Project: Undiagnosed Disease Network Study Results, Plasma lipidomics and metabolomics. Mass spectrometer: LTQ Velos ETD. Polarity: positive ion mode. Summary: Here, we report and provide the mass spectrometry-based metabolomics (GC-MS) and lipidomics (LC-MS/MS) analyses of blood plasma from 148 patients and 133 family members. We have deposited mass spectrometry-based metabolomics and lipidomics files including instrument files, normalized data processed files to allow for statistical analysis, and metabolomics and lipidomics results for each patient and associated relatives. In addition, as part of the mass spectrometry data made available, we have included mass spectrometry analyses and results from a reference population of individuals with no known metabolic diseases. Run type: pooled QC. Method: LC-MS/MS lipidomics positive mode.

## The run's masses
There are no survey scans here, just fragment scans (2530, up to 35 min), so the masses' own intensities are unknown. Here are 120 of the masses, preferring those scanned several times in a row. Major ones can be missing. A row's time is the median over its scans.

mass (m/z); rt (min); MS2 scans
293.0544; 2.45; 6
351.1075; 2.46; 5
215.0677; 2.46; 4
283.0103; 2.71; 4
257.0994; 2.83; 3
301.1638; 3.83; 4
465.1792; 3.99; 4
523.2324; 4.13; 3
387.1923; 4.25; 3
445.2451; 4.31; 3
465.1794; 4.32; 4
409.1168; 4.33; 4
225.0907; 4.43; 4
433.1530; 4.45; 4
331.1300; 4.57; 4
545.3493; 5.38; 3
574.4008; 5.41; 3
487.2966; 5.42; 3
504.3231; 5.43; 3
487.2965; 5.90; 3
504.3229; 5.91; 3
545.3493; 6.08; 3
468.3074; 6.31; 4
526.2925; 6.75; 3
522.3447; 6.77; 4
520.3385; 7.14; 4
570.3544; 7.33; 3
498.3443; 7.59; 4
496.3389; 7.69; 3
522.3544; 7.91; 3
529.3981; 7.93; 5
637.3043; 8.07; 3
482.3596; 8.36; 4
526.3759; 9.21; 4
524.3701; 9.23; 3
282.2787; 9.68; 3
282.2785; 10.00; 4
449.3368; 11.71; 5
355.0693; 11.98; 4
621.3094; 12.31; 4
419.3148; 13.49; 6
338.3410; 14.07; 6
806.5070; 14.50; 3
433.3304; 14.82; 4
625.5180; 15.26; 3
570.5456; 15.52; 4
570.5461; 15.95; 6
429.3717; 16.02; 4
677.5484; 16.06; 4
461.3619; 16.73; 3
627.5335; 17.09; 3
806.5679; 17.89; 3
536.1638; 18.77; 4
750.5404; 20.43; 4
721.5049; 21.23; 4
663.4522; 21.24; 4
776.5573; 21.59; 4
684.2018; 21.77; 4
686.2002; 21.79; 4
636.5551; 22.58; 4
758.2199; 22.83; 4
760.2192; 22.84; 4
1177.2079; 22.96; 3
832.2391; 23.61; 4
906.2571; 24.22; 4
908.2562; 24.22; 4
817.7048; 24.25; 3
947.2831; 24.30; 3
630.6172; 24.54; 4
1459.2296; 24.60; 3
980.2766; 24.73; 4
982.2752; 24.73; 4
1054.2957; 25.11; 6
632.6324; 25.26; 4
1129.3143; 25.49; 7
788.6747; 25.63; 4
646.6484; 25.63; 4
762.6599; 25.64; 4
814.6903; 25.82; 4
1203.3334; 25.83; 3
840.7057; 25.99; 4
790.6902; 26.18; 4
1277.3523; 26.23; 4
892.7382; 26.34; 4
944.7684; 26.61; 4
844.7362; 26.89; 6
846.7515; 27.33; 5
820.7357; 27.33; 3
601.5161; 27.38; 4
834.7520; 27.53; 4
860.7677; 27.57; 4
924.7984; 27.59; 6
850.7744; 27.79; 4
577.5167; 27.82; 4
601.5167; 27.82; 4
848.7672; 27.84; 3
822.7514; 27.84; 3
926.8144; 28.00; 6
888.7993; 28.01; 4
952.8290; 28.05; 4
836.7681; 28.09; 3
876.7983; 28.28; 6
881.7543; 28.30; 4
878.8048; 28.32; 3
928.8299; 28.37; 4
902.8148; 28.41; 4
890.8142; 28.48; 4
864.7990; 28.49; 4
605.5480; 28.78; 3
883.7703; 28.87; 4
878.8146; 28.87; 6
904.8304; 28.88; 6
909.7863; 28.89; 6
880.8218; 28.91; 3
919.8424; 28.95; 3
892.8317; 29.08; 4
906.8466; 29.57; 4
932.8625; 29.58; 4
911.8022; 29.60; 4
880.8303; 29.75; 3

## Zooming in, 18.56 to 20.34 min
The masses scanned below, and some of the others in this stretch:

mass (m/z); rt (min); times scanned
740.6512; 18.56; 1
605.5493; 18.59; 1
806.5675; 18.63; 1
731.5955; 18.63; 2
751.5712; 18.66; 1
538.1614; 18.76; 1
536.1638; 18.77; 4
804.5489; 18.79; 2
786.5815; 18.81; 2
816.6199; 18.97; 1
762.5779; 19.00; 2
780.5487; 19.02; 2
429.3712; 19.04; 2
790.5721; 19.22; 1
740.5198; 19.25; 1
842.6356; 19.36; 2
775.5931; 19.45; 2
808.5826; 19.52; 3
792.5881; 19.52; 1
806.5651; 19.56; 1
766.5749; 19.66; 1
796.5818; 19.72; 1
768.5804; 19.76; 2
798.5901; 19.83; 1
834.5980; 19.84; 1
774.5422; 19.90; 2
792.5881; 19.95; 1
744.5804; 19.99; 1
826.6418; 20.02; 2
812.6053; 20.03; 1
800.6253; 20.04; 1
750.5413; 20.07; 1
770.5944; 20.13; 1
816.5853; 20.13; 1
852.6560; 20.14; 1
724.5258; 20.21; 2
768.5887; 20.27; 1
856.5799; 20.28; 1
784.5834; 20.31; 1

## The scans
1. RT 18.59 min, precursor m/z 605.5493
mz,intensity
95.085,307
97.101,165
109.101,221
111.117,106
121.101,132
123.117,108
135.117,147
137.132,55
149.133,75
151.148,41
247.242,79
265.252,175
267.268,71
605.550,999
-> Likely formula C39H74O5 ([M+H-H2O]+, ion C39H73O4+). Class: Glycerolipids.
Peak formulas, by exact mass:
  m/z 605.550 C39H73O4+ (precursor)
  m/z 267.268 C18H35O+
  m/z 265.252 C18H33O+
  m/z 247.242 C18H31+
  m/z 151.148 C11H19+
  m/z 149.133 C11H17+
  m/z 137.132 C10H17+
  m/z 135.117 C10H15+
  m/z 123.117 C9H15+
  m/z 121.101 C9H13+
  m/z 111.117 C8H15+
  m/z 109.101 C8H13+
  m/z 97.101 C7H13+
  m/z 95.085 C7H11+

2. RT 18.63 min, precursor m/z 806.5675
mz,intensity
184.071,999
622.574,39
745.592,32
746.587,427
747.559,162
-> Tentative composition C46H81NO8P+.

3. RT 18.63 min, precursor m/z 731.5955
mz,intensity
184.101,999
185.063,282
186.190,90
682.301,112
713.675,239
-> A weak lead: SM 36:2;O2, C41H81N2O6P, [M+H]+. The selected precursor is its M+2 isotope peak.

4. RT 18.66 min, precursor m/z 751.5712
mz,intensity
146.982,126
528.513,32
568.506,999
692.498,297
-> Lipid SM 36:2;O2 (C41H81N2O6P, [M+Na]+); chains and positions are not fixed.
Peak formulas, by exact mass:
  m/z 692.498 C38H72NNaO6P+ loss of C3H9N
  m/z 146.982 C2H5NaO4P+

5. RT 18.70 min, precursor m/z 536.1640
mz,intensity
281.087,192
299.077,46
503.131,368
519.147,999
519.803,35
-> Likely siloxane background ion. This scan alone may not settle the call.

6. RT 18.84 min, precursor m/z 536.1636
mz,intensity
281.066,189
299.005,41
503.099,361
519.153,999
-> Likely siloxane background ion. This scan alone may not settle the call.

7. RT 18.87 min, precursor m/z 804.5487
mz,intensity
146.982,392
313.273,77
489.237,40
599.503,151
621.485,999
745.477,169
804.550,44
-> Likely formula C44H80NO8P ([M+Na]+, ion C44H80NNaO8P+). Class: Glycerophospholipids.
Peak formulas, by exact mass:
  m/z 804.550 C44H80NNaO8P+ (precursor)
  m/z 745.477 C41H71NaO8P+ loss of C3H9N
  m/z 599.503 C39H67O4+
  m/z 489.237 C25H39NaO6P+
  m/z 313.273 C19H37O3+
  m/z 146.982 C2H5NaO4P+

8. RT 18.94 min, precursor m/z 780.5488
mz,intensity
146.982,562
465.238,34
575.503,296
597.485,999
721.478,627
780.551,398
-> Likely formula C42H80NO8P ([M+Na]+, ion C42H80NNaO8P+). Class: Glycerophospholipids.
Peak formulas, by exact mass:
  m/z 780.551 C42H80NNaO8P+ (precursor)
  m/z 721.478 C39H71NaO8P+ loss of C3H9N
  m/z 575.503 C37H67O4+
  m/z 146.982 C2H5NaO4P+

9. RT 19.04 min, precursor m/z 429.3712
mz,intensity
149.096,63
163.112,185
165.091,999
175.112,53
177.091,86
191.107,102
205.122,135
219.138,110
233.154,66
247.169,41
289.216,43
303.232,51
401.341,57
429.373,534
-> Composition C29H49O2+; not identified further. Class: Prenol lipids.
Peak formulas, by exact mass:
  m/z 429.373 C29H49O2+ (precursor)
  m/z 401.341 C27H45O2+ loss of C2H4
  m/z 303.232 C20H31O2+
  m/z 289.216 C19H29O2+
  m/z 247.169 C16H23O2+
  m/z 233.154 C15H21O2+
  m/z 219.138 C14H19O2+
  m/z 205.122 C13H17O2+
  m/z 191.107 C12H15O2+
  m/z 177.091 C11H13O2+
  m/z 175.112 C12H15O+
  m/z 165.091 C10H13O2+
  m/z 163.112 C11H15O+
  m/z 149.096 C10H13O+

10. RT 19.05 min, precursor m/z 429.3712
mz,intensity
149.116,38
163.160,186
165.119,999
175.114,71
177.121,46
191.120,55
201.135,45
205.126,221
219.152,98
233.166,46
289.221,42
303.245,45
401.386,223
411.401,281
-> Composition C29H49O2+; not identified further. This scan alone may not settle the call. Much of the strong signal is not assigned to this ion.

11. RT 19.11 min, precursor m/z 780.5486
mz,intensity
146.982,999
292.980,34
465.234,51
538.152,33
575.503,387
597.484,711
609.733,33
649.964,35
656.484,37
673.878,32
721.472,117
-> Likely formula C42H80NO8P ([M+Na]+, ion C42H80NNaO8P+). Class: Glycerophospholipids.
Peak formulas, by exact mass:
  m/z 575.503 C37H67O4+
  m/z 146.982 C2H5NaO4P+

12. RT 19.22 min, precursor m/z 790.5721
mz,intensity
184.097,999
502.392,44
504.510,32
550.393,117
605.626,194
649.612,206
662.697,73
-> Likely formula C46H80NO7P ([M+H]+, ion C46H81NO7P+). This scan alone may not settle the call.
Peak formulas, by exact mass:
  m/z 184.097 C9H14NO3+

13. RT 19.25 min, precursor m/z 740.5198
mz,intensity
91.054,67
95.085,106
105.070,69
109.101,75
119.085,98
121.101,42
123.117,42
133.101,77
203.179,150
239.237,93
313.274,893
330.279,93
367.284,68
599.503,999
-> Lipid: PE 36:4 (C41H74NO8P, [M+H]+). Sum composition; the individual chains are not resolved.
Peak formulas, by exact mass:
  m/z 599.503 C39H67O4+
  m/z 367.284 C22H39O4+
  m/z 330.279 C22H36NO+
  m/z 313.274 C19H37O3+
  m/z 239.237 C16H31O+
  m/z 203.179 C15H23+
  m/z 133.101 C10H13+
  m/z 123.117 C9H15+
  m/z 121.101 C9H13+
  m/z 119.085 C9H11+
  m/z 109.101 C8H13+
  m/z 105.070 C8H9+
  m/z 95.085 C7H11+
  m/z 91.054 C7H7+

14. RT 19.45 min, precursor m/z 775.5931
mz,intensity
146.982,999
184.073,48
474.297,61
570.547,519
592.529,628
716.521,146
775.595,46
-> Tentative composition C42H84N2O8P+. This scan alone may not settle the call.
Peak formulas, by exact mass:
  m/z 775.595 C42H84N2O8P+ (precursor)
  m/z 716.521 C39H75NO8P+ loss of C3H9N
  m/z 592.529 C37H70NO4+
  m/z 570.547 C35H72NO4+
  m/z 474.297 C24H45NO6P+
  m/z 184.073 C5H15NO4P+

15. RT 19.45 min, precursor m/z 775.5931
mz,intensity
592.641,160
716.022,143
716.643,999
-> Tentative composition C42H84N2O8P+. This scan alone may not settle the call. Much of the strong signal is not assigned to this ion.

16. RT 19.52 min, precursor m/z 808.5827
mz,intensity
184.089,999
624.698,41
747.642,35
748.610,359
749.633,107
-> Likely formula C46H82NO8P ([M+H]+, ion C46H83NO8P+).

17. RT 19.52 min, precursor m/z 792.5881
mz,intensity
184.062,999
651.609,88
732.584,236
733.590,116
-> Tentative composition C46H83NO7P+.

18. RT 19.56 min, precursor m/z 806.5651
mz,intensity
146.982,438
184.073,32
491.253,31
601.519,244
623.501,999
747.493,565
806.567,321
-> Probably PC 36:3, C44H82NO8P, as [M+Na]+.
Peak formulas, by exact mass:
  m/z 806.567 C44H82NNaO8P+ (precursor)
  m/z 747.493 C41H73NaO8P+ loss of C3H9N
  m/z 601.519 C39H69O4+
  m/z 146.982 C2H5NaO4P+

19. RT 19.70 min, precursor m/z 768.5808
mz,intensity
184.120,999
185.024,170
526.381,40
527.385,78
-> Tentative composition C44H81NO7P+. The selected precursor is its M+2 isotope peak.

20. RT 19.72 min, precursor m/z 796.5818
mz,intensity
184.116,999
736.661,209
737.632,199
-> Composition C45H83NO8P+; not identified further. This scan alone may not settle the call. Much of the strong signal is not assigned to this ion.

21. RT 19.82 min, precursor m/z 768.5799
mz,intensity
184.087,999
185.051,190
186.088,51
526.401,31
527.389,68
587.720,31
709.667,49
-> Tentative composition C44H81NO7P+. The selected precursor is its M+2 isotope peak.

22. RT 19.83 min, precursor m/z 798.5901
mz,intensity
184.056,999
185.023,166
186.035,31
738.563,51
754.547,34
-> Tentative composition C45H83NO8P+. The selected precursor is its M+2 isotope peak.

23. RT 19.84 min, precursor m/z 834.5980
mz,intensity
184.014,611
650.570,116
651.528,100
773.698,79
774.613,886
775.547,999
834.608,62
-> Tentative composition C48H85NO8P+. This scan alone may not settle the call.

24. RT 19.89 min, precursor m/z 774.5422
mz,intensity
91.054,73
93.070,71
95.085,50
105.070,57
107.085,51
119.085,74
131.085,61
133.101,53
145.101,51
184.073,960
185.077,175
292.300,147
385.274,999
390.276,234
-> Composition C45H77NO7P+; not identified further. Class: Glycerophospholipids.
Peak formulas, by exact mass:
  m/z 390.276 C20H41NO4P+
  m/z 385.274 C25H37O3+
  m/z 292.300 C20H38N+
  m/z 184.073 C5H15NO4P+
  m/z 145.101 C11H13+
  m/z 133.101 C10H13+
  m/z 131.085 C10H11+
  m/z 119.085 C9H11+
  m/z 107.085 C8H11+
  m/z 105.070 C8H9+
  m/z 95.085 C7H11+
  m/z 93.070 C7H9+
  m/z 91.054 C7H7+

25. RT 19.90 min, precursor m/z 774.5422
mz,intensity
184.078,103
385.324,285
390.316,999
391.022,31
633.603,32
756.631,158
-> Tentative composition C45H77NO7P+.
Peak formulas, by exact mass:
  m/z 390.316 C28H40N+

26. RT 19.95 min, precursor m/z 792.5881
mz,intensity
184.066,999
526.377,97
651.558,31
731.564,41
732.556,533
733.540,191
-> Tentative composition C46H83NO7P+. This scan alone may not settle the call.

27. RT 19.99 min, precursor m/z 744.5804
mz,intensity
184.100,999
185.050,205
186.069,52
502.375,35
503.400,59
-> Tentative composition C42H81NO7P+. The selected precursor is its M+2 isotope peak.

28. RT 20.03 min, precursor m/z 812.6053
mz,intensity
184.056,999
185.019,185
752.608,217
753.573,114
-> Tentative composition C46H85NO8P+. The selected precursor is its M+2 isotope peak.

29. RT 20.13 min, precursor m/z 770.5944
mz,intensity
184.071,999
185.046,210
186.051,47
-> Tentative composition C44H83NO7P+. The selected precursor is its M+2 isotope peak.

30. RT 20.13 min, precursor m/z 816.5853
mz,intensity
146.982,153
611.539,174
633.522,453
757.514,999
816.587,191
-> Likely formula C46H84NO7P ([M+Na]+, ion C46H84NNaO7P+). Class: Glycerophospholipids.
Peak formulas, by exact mass:
  m/z 816.587 C46H84NNaO7P+ (precursor)
  m/z 757.514 C43H75NaO7P+ loss of C3H9N
  m/z 146.982 C2H5NaO4P+

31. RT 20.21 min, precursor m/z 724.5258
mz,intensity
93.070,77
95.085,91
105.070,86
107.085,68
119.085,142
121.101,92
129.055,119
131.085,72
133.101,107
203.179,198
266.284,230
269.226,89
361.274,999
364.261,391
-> Composition C41H75NO7P+; not identified further. Class: Glycerophospholipids.
Peak formulas, by exact mass:
  m/z 364.261 C18H39NO4P+
  m/z 361.274 C23H37O3+
  m/z 269.226 C20H29+
  m/z 266.284 C18H36N+
  m/z 203.179 C15H23+
  m/z 133.101 C10H13+
  m/z 131.085 C10H11+
  m/z 129.055 C6H9O3+
  m/z 121.101 C9H13+
  m/z 119.085 C9H11+
  m/z 107.085 C8H11+
  m/z 105.070 C8H9+
  m/z 95.085 C7H11+
  m/z 93.070 C7H9+

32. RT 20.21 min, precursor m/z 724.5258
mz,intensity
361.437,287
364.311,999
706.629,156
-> Tentative composition C41H75NO7P+. Class: Glycerophospholipids. This scan alone may not settle the call.

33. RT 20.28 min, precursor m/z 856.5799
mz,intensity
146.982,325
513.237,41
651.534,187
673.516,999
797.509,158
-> A weak lead: PC 40:6, C48H84NO8P, [M+Na]+.
Peak formulas, by exact mass:
  m/z 797.509 C45H75NaO8P+ loss of C3H9N
  m/z 513.237 C27H39NaO6P+
  m/z 146.982 C2H5NaO4P+

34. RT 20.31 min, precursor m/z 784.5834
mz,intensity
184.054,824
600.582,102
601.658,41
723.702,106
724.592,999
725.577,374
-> Tentative composition C44H83NO8P+.

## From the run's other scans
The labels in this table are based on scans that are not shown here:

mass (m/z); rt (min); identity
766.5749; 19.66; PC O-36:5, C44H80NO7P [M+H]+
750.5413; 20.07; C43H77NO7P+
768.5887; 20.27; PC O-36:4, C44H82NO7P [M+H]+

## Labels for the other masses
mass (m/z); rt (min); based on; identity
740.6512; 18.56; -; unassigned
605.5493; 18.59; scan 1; probably C39H74O5 [M+H-H2O]+
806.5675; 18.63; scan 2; tentatively C46H81NO8P+
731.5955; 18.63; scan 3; perhaps an isotope peak of C41H82N2O6P+
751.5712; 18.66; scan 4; SM 36:2;O2, C41H81N2O6P [M+Na]+
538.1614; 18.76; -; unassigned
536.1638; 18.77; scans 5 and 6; probably a siloxane background ion
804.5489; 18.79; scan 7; probably C44H80NO8P [M+Na]+
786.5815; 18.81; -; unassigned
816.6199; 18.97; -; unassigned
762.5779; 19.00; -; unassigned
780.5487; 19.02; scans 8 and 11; probably C42H80NO8P [M+Na]+
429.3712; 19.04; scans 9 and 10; C29H49O2+
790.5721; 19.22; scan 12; probably C46H80NO7P [M+H]+
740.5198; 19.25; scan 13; PE 36:4, C41H74NO8P [M+H]+
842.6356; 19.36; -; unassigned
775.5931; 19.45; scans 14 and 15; tentatively C42H84N2O8P+
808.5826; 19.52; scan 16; probably C46H82NO8P [M+H]+
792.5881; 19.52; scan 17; tentatively C46H83NO7P+
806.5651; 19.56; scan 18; likely PC 36:3, C44H82NO8P [M+Na]+
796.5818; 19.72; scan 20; probably C45H83NO8P+ (the spectrum may be mixed)
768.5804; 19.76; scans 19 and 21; perhaps an isotope peak of C44H81NO7P+
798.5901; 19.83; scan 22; perhaps an isotope peak of C45H83NO8P+
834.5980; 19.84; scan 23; tentatively C48H85NO8P+
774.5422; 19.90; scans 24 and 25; C45H77NO7P+
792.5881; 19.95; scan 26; tentatively C46H83NO7P+
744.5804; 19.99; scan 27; perhaps an isotope peak of C42H81NO7P+
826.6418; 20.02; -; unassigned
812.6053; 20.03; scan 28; perhaps an isotope peak of C46H85NO8P+
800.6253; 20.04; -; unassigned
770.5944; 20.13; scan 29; perhaps an isotope peak of C44H83NO7P+
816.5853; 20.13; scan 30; probably C46H84NO7P [M+Na]+
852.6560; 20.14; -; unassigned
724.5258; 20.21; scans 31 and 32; C41H75NO7P+
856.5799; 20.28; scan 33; tentatively PC 40:6, C48H84NO8P [M+Na]+
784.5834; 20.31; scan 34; tentatively C44H83NO8P+